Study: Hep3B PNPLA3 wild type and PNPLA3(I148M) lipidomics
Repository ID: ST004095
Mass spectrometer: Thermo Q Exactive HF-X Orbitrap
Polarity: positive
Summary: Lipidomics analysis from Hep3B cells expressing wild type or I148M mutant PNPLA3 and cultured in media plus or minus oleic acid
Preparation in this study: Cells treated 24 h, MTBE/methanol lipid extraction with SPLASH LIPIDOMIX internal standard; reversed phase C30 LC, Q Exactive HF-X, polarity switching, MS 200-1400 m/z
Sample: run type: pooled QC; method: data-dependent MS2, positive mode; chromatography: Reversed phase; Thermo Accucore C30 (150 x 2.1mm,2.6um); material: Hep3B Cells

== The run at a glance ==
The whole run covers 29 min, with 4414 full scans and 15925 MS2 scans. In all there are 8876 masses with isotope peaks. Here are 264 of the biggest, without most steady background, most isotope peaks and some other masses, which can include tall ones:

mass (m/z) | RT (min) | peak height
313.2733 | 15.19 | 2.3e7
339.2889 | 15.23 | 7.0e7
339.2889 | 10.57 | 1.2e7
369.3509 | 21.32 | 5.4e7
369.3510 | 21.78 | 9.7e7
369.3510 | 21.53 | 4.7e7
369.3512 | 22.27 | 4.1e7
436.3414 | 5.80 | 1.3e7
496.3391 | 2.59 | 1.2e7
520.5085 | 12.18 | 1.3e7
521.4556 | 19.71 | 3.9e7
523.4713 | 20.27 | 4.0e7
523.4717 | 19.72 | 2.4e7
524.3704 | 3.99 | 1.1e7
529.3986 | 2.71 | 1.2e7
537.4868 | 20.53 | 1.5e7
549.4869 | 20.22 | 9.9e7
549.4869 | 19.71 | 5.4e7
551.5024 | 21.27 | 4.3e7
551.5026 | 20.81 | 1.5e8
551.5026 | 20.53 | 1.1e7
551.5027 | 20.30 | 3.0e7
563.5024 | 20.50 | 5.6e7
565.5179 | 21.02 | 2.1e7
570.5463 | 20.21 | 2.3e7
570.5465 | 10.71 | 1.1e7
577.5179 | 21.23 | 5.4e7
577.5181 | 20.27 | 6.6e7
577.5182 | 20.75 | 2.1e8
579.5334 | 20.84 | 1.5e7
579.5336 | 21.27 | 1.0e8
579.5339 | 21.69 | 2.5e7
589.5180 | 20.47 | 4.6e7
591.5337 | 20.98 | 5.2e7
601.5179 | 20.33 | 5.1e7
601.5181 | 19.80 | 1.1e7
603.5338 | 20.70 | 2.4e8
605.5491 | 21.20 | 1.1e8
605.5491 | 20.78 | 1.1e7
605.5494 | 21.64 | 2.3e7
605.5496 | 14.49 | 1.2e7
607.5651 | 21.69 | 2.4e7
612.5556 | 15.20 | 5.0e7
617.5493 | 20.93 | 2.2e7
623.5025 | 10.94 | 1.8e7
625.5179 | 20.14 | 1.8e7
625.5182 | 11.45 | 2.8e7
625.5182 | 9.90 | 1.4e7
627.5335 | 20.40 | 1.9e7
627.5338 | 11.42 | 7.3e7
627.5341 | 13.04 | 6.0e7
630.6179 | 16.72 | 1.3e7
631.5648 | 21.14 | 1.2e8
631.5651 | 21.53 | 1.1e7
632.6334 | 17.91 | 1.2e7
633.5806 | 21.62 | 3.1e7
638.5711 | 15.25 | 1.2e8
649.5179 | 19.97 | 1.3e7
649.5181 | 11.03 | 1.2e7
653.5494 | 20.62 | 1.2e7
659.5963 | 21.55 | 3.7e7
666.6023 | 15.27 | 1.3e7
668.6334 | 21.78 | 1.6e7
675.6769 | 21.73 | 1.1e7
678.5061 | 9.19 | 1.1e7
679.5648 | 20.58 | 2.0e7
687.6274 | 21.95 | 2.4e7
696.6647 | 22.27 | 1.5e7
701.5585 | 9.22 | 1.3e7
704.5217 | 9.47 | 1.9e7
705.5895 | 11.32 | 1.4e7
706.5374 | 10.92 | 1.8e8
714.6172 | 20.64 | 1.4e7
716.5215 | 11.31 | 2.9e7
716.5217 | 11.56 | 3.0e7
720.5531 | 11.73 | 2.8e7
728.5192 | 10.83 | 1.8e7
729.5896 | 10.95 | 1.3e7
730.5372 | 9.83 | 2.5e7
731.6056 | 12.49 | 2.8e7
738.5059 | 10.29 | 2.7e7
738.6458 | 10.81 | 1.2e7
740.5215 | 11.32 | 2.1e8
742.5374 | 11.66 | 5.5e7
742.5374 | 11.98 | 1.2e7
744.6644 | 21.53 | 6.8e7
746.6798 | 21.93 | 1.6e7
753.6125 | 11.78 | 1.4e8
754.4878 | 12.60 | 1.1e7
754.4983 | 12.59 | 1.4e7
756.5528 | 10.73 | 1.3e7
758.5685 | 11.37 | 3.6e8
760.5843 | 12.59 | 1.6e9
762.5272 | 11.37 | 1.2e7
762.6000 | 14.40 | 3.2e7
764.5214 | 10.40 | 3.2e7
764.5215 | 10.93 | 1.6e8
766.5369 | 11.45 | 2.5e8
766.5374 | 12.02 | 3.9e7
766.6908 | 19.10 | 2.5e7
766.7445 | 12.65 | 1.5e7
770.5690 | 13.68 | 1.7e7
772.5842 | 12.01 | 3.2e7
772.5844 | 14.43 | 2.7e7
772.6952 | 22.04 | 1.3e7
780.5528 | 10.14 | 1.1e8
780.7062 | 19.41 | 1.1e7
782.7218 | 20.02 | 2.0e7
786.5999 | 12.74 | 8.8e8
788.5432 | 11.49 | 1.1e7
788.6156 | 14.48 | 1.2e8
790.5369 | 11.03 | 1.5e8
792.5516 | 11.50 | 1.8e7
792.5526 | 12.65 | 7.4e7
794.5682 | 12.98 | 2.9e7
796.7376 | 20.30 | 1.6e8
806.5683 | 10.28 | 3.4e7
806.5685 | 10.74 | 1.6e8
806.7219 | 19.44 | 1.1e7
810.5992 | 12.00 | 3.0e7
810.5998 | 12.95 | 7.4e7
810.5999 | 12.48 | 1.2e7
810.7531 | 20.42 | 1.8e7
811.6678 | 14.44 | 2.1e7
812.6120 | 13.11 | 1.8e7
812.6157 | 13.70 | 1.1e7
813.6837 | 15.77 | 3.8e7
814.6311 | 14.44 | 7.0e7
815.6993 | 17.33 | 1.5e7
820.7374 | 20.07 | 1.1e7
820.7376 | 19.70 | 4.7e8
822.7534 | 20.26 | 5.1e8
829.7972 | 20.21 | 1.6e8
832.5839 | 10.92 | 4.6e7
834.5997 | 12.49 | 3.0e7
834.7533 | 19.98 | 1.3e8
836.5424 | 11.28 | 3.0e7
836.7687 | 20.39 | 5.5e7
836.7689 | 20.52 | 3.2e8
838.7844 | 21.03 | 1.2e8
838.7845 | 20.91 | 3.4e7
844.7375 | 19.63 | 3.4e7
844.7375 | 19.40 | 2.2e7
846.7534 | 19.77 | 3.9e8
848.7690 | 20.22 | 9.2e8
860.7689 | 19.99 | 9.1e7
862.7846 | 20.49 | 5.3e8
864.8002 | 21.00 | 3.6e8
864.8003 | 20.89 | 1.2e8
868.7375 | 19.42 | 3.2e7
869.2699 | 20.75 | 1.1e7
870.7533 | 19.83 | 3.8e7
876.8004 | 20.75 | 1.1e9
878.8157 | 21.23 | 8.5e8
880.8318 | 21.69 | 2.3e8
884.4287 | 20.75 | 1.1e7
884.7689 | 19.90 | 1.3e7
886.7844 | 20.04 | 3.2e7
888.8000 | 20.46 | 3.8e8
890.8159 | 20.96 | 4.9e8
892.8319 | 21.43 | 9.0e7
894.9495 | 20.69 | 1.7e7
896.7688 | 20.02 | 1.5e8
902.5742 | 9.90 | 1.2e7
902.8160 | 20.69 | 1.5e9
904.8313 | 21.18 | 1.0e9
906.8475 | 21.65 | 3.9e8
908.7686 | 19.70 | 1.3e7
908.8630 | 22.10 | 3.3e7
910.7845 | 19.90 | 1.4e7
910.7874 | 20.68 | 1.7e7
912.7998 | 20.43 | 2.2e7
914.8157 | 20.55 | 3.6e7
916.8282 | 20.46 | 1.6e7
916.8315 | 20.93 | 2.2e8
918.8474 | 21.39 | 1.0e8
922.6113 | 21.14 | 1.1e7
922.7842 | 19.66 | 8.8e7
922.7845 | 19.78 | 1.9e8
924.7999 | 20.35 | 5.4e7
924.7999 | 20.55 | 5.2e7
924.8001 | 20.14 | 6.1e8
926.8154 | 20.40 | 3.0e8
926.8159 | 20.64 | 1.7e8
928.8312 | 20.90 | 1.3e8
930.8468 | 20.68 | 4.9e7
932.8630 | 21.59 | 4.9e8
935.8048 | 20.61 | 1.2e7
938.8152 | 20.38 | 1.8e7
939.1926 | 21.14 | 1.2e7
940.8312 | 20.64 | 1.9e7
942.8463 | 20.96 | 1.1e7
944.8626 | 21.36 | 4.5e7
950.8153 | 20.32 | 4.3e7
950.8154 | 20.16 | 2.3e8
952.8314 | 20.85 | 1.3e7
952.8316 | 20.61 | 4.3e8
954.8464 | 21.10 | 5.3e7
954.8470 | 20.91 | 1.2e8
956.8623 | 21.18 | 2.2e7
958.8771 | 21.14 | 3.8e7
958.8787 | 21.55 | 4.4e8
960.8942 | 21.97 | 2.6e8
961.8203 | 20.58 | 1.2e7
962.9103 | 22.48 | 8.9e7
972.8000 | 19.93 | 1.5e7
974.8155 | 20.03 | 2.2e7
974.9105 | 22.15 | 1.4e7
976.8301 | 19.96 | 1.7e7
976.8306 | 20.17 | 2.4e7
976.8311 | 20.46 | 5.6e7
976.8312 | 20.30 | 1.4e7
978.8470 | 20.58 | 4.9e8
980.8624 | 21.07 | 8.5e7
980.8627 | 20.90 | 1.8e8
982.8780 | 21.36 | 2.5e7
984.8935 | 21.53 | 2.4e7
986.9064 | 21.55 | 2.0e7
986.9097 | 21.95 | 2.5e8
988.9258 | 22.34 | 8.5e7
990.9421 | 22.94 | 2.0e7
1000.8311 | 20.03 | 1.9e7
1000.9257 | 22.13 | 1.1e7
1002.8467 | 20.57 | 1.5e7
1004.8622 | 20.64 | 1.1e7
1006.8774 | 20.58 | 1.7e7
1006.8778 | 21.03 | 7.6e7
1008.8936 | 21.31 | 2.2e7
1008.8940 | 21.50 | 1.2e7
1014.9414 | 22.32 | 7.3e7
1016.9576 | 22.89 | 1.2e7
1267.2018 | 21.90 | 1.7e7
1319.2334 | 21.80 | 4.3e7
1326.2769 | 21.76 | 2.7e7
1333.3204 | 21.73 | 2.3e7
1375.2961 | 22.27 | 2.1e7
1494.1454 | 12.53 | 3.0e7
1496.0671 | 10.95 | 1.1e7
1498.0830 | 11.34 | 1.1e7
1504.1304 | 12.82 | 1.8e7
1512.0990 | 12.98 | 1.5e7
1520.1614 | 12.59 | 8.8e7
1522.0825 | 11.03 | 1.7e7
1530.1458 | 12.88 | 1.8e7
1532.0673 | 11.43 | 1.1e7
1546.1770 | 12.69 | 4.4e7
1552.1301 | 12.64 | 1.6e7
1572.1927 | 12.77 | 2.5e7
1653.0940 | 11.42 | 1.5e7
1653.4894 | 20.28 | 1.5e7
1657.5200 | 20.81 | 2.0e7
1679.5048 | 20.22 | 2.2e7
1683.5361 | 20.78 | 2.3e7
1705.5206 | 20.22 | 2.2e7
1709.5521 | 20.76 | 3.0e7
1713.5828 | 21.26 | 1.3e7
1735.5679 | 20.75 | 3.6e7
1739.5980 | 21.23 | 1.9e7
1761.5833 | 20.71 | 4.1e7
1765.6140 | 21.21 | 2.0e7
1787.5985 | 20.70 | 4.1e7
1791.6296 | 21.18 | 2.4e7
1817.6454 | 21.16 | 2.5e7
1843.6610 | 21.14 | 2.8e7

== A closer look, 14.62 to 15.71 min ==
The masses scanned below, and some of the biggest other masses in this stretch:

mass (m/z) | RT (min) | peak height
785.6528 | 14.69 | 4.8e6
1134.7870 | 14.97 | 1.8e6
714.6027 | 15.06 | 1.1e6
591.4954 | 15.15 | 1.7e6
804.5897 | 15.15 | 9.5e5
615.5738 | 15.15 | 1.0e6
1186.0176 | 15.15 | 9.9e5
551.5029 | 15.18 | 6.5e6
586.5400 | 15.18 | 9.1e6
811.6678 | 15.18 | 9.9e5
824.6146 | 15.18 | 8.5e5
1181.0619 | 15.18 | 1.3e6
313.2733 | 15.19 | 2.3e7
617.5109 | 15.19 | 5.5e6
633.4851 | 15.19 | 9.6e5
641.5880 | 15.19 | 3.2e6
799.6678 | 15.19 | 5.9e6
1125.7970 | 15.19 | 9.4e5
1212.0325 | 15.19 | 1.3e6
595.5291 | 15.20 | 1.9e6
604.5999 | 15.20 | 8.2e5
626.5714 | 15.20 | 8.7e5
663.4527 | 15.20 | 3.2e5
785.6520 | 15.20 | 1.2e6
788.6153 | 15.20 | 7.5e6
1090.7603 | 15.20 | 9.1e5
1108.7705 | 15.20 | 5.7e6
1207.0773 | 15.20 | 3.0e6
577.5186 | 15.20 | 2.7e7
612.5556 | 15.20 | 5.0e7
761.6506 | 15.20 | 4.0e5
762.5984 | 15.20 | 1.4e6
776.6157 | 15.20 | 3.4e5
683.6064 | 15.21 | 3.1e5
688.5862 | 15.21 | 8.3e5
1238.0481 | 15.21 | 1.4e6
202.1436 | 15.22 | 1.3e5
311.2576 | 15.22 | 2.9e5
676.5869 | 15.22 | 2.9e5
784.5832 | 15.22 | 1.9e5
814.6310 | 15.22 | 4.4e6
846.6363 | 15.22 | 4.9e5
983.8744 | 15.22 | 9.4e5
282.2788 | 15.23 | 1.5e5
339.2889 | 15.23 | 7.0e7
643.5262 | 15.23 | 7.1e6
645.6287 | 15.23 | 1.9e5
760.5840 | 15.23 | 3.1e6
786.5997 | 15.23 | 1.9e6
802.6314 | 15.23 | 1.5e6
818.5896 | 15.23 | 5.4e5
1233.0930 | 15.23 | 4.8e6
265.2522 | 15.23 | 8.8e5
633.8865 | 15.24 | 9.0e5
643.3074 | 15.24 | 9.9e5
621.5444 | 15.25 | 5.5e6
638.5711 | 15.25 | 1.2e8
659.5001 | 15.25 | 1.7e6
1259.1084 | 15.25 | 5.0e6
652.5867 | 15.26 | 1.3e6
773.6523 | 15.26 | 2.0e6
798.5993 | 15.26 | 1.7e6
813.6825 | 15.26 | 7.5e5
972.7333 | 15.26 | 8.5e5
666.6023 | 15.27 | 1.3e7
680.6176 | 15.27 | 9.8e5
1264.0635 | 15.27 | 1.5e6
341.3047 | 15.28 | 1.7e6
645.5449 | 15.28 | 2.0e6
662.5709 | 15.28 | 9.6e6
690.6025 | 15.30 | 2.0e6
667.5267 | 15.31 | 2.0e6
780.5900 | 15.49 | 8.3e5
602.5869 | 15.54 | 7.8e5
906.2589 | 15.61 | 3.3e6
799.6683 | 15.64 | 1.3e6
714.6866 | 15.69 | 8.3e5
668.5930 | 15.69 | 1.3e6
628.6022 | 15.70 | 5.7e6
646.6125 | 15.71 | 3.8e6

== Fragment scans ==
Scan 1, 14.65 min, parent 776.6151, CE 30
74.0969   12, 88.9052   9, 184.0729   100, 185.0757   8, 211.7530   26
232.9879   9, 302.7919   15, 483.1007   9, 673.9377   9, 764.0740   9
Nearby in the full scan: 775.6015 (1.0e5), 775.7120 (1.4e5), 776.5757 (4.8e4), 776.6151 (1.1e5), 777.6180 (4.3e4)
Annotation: phosphatidylcholine; PC 35:0; C43H86NO8P; [M+H]+.
Assigned peaks:
74.0969: C4H12N+
184.0729: C5H15NO4P+

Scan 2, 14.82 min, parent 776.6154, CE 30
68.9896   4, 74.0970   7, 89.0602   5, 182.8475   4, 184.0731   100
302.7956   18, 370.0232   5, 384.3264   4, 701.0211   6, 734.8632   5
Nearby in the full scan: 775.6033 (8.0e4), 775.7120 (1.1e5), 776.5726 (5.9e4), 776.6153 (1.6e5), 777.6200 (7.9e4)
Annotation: Level 3: PC 35:0 | C43H86NO8P | [M+H]+.
Assigned peaks:
74.0970: C4H12N+
184.0731: C5H15NO4P+
384.3264: C26H42NO+

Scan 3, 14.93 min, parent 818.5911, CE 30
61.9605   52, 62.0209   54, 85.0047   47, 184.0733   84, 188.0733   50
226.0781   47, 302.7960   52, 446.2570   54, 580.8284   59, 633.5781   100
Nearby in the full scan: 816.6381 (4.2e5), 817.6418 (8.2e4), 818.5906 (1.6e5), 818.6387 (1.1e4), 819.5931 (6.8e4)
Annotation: Ion formula probably C44H85NO10P+. This scan alone may not settle the call.

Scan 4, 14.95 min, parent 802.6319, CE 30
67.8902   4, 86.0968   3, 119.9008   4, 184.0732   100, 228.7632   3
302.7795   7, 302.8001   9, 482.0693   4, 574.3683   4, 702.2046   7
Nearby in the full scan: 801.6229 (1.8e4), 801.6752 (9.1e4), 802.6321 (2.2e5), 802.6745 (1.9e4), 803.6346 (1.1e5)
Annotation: [M+H]+ of PC 37:1, C45H88NO8P (rule-based lipid annotation).
Assigned peaks:
184.0732: C5H15NO4P+

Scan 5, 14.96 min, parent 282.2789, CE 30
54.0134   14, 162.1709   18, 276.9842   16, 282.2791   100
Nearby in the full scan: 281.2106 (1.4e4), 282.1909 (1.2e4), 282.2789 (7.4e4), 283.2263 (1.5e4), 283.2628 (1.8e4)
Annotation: The ion is C18H36NO+. Possibly formed in the source.

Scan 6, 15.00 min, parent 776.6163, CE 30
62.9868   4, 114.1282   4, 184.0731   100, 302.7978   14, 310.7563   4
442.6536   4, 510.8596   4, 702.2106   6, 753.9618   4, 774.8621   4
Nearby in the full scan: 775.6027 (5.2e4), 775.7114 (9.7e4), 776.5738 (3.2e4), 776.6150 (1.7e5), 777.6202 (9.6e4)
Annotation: Fragments are those of a phosphatidylcholine. Mass fits PC 35:0, C43H86NO8P, as [M+H]+. Only the total of carbons and double bonds is known.
Assigned peaks:
114.1282: C7H16N+
184.0731: C5H15NO4P+

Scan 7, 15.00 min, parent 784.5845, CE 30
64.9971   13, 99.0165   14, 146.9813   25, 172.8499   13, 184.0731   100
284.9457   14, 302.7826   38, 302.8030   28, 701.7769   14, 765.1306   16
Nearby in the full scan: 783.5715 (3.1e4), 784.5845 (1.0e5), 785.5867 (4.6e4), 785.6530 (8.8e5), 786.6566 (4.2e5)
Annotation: C44H83NO8P+; most likely C44H82NO8P as [M+H]+. No structure assigned. Much of the strong signal is not assigned to this ion.

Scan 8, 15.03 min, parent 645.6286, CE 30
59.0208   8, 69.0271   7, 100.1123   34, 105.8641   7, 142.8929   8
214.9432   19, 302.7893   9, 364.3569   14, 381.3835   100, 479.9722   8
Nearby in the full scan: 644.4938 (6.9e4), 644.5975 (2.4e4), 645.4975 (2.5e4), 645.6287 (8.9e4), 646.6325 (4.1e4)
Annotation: Ion formula probably C42H81N2O2+.

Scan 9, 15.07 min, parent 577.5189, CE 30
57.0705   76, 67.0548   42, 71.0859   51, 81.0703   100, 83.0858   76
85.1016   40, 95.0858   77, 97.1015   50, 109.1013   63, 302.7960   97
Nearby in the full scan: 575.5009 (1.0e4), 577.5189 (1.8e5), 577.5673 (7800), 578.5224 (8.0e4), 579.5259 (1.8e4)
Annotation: The ion is C37H69O4+. (p = 0.92).
Assigned peaks:
57.0705: C4H9+
67.0548: C5H7+
71.0859: C5H11+
81.0703: C6H9+
83.0858: C6H11+
85.1016: C6H13+
95.0858: C7H11+
97.1015: C7H13+
109.1013: C8H13+

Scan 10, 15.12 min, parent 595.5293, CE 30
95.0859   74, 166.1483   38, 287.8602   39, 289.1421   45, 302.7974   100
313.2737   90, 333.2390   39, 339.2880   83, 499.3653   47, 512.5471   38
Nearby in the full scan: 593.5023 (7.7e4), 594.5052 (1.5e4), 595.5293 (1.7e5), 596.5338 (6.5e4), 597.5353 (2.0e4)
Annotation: Ion formula probably C37H71O5+. Another ion of the same compound would help confirm this. Much of the strong signal is not assigned to this ion.

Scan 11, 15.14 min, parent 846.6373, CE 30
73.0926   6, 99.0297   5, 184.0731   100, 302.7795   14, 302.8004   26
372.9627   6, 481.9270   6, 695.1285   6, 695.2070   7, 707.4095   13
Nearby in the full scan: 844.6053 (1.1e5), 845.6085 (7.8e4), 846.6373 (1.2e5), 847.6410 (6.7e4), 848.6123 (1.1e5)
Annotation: [M+H]+ of PC O-42:7, C50H88NO7P (rule-based lipid annotation). Only the total of carbons and double bonds is known.
Assigned peaks:
184.0731: C5H15NO4P+

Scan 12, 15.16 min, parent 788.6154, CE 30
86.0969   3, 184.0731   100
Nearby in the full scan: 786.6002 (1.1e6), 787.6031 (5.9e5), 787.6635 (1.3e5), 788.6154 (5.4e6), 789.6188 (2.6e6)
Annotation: C44H87NO8P+; most likely C44H86NO8P as [M+H]+. No structure assigned. (p = 0.99). Likely class: Glycerophospholipids.
Assigned peaks:
184.0731: C5H15NO4P+

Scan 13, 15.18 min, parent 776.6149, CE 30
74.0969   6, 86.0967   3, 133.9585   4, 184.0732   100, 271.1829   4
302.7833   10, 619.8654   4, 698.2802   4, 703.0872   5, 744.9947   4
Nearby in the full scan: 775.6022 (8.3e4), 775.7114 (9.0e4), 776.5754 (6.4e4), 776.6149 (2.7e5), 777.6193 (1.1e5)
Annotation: Fragments are those of a phosphatidylcholine. Mass fits PC 35:0, C43H86NO8P, as [M+H]+.
Assigned peaks:
74.0969: C4H12N+
184.0732: C5H15NO4P+

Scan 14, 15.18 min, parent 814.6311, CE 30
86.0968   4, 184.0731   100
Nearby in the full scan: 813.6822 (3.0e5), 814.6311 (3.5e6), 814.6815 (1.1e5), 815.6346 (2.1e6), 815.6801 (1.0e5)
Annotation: C46H89NO8P+; most likely C46H88NO8P as [M+H]+. No structure assigned. (p = 0.96). Likely class: Glycerophospholipids.
Assigned peaks:
86.0968: C5H12N+
184.0731: C5H15NO4P+

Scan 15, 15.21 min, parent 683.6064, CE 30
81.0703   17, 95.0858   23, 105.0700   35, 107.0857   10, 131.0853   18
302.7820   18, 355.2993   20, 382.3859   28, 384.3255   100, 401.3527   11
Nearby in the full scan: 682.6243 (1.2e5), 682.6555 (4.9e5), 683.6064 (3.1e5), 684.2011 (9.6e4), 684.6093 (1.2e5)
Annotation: No annotation.

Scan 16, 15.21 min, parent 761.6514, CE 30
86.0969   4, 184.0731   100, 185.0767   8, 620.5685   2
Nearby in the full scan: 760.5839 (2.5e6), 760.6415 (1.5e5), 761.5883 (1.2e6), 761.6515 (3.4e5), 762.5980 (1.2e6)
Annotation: C43H90N2O6P+; most likely C43H89N2O6P as [M+H]+. No structure assigned. (p = 0.88) The spectrum may be mixed.
Assigned peaks:
86.0969: C5H12N+
184.0731: C5H15NO4P+

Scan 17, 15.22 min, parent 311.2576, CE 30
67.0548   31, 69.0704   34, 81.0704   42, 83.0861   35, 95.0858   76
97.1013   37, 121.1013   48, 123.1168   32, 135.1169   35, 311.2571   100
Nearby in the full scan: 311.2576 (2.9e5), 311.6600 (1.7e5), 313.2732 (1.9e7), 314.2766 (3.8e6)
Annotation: The ion is C19H35O3+. (p = 0.98).
Assigned peaks:
67.0548: C5H7+
69.0704: C5H9+
81.0704: C6H9+
83.0861: C6H11+
95.0858: C7H11+
97.1013: C7H13+
121.1013: C9H13+ loss of C10H22O3
123.1168: C9H15+ loss of C10H20O3
135.1169: C10H15+ loss of C9H20O3
311.2571: precursor

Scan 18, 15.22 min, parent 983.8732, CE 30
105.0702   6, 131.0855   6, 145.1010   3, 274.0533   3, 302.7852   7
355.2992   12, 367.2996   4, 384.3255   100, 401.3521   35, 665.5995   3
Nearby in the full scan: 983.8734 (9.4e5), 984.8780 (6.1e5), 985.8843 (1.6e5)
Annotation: Not annotated.

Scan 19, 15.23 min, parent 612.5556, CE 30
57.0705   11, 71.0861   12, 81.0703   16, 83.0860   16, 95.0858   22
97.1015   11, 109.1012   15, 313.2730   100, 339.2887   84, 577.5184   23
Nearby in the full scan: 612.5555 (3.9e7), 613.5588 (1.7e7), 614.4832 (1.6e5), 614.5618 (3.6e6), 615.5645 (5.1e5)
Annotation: The fragments point to diacylglycerol: DG 16:0_18:1, C37H70O5, [M+NH4]+. Double-bond positions are not determined.
Assigned peaks:
57.0705: C4H9+
71.0861: C5H11+
81.0703: C6H9+
83.0860: C6H11+
95.0858: C7H11+
97.1015: C7H13+
109.1012: C8H13+

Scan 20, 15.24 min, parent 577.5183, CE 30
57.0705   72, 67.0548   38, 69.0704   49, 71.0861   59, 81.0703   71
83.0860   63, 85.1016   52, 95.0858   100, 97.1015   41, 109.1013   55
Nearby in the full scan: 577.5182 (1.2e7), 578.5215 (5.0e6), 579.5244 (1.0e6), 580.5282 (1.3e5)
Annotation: The ion is C37H69O4+. (p = 1.00). Likely class: Glycerolipids.
Assigned peaks:
57.0705: C4H9+
67.0548: C5H7+
69.0704: C5H9+
71.0861: C5H11+
81.0703: C6H9+
83.0860: C6H11+
85.1016: C6H13+
95.0858: C7H11+
97.1015: C7H13+
109.1013: C8H13+

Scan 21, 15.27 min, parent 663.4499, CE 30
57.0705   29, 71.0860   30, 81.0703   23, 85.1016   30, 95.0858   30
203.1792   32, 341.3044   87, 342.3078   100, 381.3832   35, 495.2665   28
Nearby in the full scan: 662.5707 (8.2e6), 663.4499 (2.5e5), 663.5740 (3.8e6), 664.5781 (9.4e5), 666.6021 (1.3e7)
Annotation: No confident match or formula. The spectrum may be mixed.

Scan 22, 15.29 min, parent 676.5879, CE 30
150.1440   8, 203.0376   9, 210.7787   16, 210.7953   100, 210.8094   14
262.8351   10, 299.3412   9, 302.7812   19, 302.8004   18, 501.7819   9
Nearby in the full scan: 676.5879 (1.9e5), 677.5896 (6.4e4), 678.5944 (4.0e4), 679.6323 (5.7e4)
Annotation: Reads as inorganic or metal-containing ion. (p = 0.65)

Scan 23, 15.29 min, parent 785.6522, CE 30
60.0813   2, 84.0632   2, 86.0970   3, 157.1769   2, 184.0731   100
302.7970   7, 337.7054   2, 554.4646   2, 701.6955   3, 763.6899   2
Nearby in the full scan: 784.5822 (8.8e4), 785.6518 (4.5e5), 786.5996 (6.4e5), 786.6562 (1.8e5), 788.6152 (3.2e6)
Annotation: sphingomyelin; SM 40:2;O2; C45H89N2O6P; [M+H]+. Sum composition; the individual chains are not resolved.
Assigned peaks:
184.0731: C5H15NO4P+

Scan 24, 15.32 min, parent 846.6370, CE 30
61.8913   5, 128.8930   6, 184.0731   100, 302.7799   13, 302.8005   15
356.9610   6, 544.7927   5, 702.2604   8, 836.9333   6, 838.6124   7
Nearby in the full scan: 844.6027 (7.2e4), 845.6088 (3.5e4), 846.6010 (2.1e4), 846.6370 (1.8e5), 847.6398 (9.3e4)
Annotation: Lipid: PC O-42:7 (C50H88NO7P, [M+H]+). Only the total of carbons and double bonds is known.
Assigned peaks:
184.0731: C5H15NO4P+

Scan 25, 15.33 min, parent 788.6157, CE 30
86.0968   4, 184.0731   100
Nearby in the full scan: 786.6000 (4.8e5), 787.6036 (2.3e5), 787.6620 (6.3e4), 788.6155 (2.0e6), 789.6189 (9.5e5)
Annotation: C44H87NO8P+; most likely C44H86NO8P as [M+H]+. No structure assigned. (p = 0.99). Likely class: Glycerophospholipids.
Assigned peaks:
184.0731: C5H15NO4P+

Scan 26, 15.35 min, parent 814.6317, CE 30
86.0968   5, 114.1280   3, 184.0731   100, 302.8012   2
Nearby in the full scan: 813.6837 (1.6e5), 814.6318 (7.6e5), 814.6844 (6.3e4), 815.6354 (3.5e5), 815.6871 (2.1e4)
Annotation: Fragments are those of a phosphatidylcholine. Mass fits PC 38:2, C46H88NO8P, as [M+H]+.
Assigned peaks:
86.0968: C5H12N+
184.0731: C5H15NO4P+

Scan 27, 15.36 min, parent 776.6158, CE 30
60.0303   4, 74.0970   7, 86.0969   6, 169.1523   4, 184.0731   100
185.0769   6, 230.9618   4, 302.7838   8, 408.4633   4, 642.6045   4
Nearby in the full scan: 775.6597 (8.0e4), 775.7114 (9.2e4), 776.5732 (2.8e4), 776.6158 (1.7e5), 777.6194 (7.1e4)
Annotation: Lipid: PC 35:0 (C43H86NO8P, [M+H]+).
Assigned peaks:
74.0970: C4H12N+
86.0969: C5H12N+
184.0731: C5H15NO4P+
642.6045: C39H80NO5+ loss of C4H7O3P

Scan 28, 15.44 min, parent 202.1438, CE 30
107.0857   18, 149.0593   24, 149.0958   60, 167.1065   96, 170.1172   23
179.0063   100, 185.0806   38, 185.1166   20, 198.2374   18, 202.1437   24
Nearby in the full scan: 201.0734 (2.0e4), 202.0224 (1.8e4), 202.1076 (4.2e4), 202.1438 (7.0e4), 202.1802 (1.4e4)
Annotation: The ion is C10H20NO3+. The spectrum may be mixed.

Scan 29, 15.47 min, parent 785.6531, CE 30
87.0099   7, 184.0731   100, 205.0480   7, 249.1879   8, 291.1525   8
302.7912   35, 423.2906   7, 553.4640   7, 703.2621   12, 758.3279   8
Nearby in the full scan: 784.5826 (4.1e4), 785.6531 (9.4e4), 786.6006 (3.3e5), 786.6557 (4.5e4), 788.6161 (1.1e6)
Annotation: Fragments are those of a sphingomyelin. Mass fits SM 40:2;O2, C45H89N2O6P, as [M+H]+.
Assigned peaks:
184.0731: C5H15NO4P+
423.2906: C28H39O3+

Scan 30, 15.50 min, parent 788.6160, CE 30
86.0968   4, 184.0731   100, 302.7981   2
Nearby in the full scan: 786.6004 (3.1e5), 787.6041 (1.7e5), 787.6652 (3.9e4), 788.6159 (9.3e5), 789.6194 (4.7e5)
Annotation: Level 3: PC 36:1 | C44H86NO8P | [M+H]+.
Assigned peaks:
184.0731: C5H15NO4P+

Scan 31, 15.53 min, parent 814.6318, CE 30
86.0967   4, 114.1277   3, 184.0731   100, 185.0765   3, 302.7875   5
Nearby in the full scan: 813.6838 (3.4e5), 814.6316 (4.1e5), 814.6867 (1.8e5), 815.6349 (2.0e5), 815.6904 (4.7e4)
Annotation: [M+H]+ of PC 38:2, C46H88NO8P (rule-based lipid annotation). Sum composition; the individual chains are not resolved.
Assigned peaks:
184.0731: C5H15NO4P+

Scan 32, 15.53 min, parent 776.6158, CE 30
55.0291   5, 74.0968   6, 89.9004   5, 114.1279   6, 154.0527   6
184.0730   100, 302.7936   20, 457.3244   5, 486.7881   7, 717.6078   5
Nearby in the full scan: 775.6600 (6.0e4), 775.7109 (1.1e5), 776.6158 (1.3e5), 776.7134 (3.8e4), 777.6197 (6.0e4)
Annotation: Lipid: PC 35:0 (C43H86NO8P, [M+H]+).
Assigned peaks:
74.0968: C4H12N+
114.1279: C7H16N+
184.0730: C5H15NO4P+

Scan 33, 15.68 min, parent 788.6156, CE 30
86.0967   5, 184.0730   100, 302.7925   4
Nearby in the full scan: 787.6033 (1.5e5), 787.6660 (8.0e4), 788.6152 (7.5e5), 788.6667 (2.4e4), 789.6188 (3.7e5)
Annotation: Fragments are those of a phosphatidylcholine. Mass fits PC 36:1, C44H86NO8P, as [M+H]+.
Assigned peaks:
86.0967: C5H12N+
184.0730: C5H15NO4P+

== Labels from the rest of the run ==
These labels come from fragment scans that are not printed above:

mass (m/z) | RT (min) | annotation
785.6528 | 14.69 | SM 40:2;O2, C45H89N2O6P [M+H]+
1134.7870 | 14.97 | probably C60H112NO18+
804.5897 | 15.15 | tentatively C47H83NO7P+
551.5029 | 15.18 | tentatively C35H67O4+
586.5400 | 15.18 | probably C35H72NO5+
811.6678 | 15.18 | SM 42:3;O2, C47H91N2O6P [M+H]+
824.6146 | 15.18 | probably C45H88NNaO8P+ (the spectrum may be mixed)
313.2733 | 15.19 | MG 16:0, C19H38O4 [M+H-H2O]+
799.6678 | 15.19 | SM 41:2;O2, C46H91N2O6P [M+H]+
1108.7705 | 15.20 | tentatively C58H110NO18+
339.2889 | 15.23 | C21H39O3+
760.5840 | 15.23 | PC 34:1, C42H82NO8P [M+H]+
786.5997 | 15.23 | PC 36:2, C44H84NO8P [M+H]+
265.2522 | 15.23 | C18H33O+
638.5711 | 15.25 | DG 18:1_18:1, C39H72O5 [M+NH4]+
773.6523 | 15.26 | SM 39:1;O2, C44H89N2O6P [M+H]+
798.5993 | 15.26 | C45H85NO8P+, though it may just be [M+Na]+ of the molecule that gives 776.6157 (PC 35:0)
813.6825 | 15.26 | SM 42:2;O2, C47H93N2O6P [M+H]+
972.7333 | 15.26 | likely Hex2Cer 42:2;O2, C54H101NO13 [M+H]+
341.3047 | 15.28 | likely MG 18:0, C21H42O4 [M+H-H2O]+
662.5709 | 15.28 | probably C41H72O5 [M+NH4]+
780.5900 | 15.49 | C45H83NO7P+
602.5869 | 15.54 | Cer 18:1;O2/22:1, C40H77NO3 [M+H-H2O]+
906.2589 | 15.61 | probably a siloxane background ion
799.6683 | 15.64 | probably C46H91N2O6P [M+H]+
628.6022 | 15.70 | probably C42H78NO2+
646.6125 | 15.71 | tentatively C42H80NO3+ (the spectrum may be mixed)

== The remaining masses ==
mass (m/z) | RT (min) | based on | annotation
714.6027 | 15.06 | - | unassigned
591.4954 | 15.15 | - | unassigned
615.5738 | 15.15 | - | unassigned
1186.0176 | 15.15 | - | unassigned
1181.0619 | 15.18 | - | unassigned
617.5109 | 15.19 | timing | probably [M+Na]+ of the molecule that gives 612.5556 (DG 16:0_18:1)
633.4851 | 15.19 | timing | probably [M+K]+ of the molecule that gives 612.5556 (DG 16:0_18:1)
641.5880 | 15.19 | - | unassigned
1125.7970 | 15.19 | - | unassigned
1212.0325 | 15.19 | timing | probably [2M+Na]+ of the molecule that gives 612.5556 (DG 16:0_18:1)
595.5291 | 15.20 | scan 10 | tentatively C37H71O5+ (the spectrum may be mixed)
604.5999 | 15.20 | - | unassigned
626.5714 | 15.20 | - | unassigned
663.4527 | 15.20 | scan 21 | unassigned
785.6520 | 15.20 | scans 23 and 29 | SM 40:2;O2, C45H89N2O6P [M+H]+
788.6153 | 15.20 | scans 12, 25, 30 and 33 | PC 36:1, C44H86NO8P [M+H]+
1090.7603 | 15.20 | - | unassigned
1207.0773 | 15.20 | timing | probably [2M+NH4]+ of the molecule that gives 612.5556 (DG 16:0_18:1)
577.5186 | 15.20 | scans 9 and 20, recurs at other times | C37H69O4+ (perhaps background, or a peak's tail)
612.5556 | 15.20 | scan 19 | DG 16:0_18:1, C37H70O5 [M+NH4]+
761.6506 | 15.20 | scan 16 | probably C43H89N2O6P [M+H]+ (the spectrum may be mixed)
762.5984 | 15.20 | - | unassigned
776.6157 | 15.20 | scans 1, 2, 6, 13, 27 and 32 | PC 35:0, C43H86NO8P [M+H]+
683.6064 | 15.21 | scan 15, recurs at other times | unassigned (perhaps background, or a peak's tail)
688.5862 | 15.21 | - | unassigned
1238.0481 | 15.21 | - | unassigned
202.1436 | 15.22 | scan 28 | probably C10H20NO3+ (the spectrum may be mixed)
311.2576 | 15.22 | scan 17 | C19H35O3+
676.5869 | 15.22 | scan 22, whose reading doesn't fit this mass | unassigned
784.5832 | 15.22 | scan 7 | probably C44H82NO8P [M+H]+ (the spectrum may be mixed)
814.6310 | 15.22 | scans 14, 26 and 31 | PC 38:2, C46H88NO8P [M+H]+
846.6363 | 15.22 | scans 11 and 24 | PC O-42:7, C50H88NO7P [M+H]+
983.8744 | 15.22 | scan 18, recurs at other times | unassigned (perhaps background, or a peak's tail)
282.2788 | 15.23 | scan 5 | probably C18H36NO+
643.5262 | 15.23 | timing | probably [M+Na]+ of the molecule that gives 638.5711 (DG 18:1_18:1)
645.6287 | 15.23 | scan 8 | tentatively C42H81N2O2+
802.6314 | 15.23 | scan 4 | PC 37:1, C45H88NO8P [M+H]+
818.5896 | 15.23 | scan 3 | tentatively C44H85NO10P+
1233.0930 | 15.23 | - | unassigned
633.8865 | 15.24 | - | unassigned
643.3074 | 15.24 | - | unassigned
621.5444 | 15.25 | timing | probably [M+H]+ of the molecule that gives 638.5711 (DG 18:1_18:1)
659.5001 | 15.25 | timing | probably [M+K]+ of the molecule that gives 638.5711 (DG 18:1_18:1)
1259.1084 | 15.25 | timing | probably [2M+NH4]+ of the molecule that gives 638.5711 (DG 18:1_18:1)
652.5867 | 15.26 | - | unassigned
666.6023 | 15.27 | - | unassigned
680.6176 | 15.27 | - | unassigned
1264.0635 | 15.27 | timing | probably [2M+Na]+ of the molecule that gives 638.5711 (DG 18:1_18:1)
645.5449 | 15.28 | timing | probably [M+H]+ of the molecule that gives 662.5709 (C41H72O5)
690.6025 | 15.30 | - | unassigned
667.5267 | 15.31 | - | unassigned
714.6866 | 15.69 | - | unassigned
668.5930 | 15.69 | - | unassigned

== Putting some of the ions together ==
- At 15.20 min, 5 masses probably come from one molecule, DG 16:0_18:1 (C37H70O5): 612.5556 [M+NH4]+, 617.5109 [M+Na]+, 633.4851 [M+K]+, 1212.0325 [2M+Na]+ and 1207.0773 [2M+NH4]+.
- At 15.25 min, 6 masses probably come from one molecule, DG 18:1_18:1 (C39H72O5): 638.5711 [M+NH4]+, 621.5444 [M+H]+, 643.5262 [M+Na]+, 659.5001 [M+K]+, 1264.0635 [2M+Na]+ and 1259.1084 [2M+NH4]+.
- At 15.28 min, 2 masses probably come from one molecule, C41H72O5: 662.5709 [M+NH4]+ and 645.5449 [M+H]+.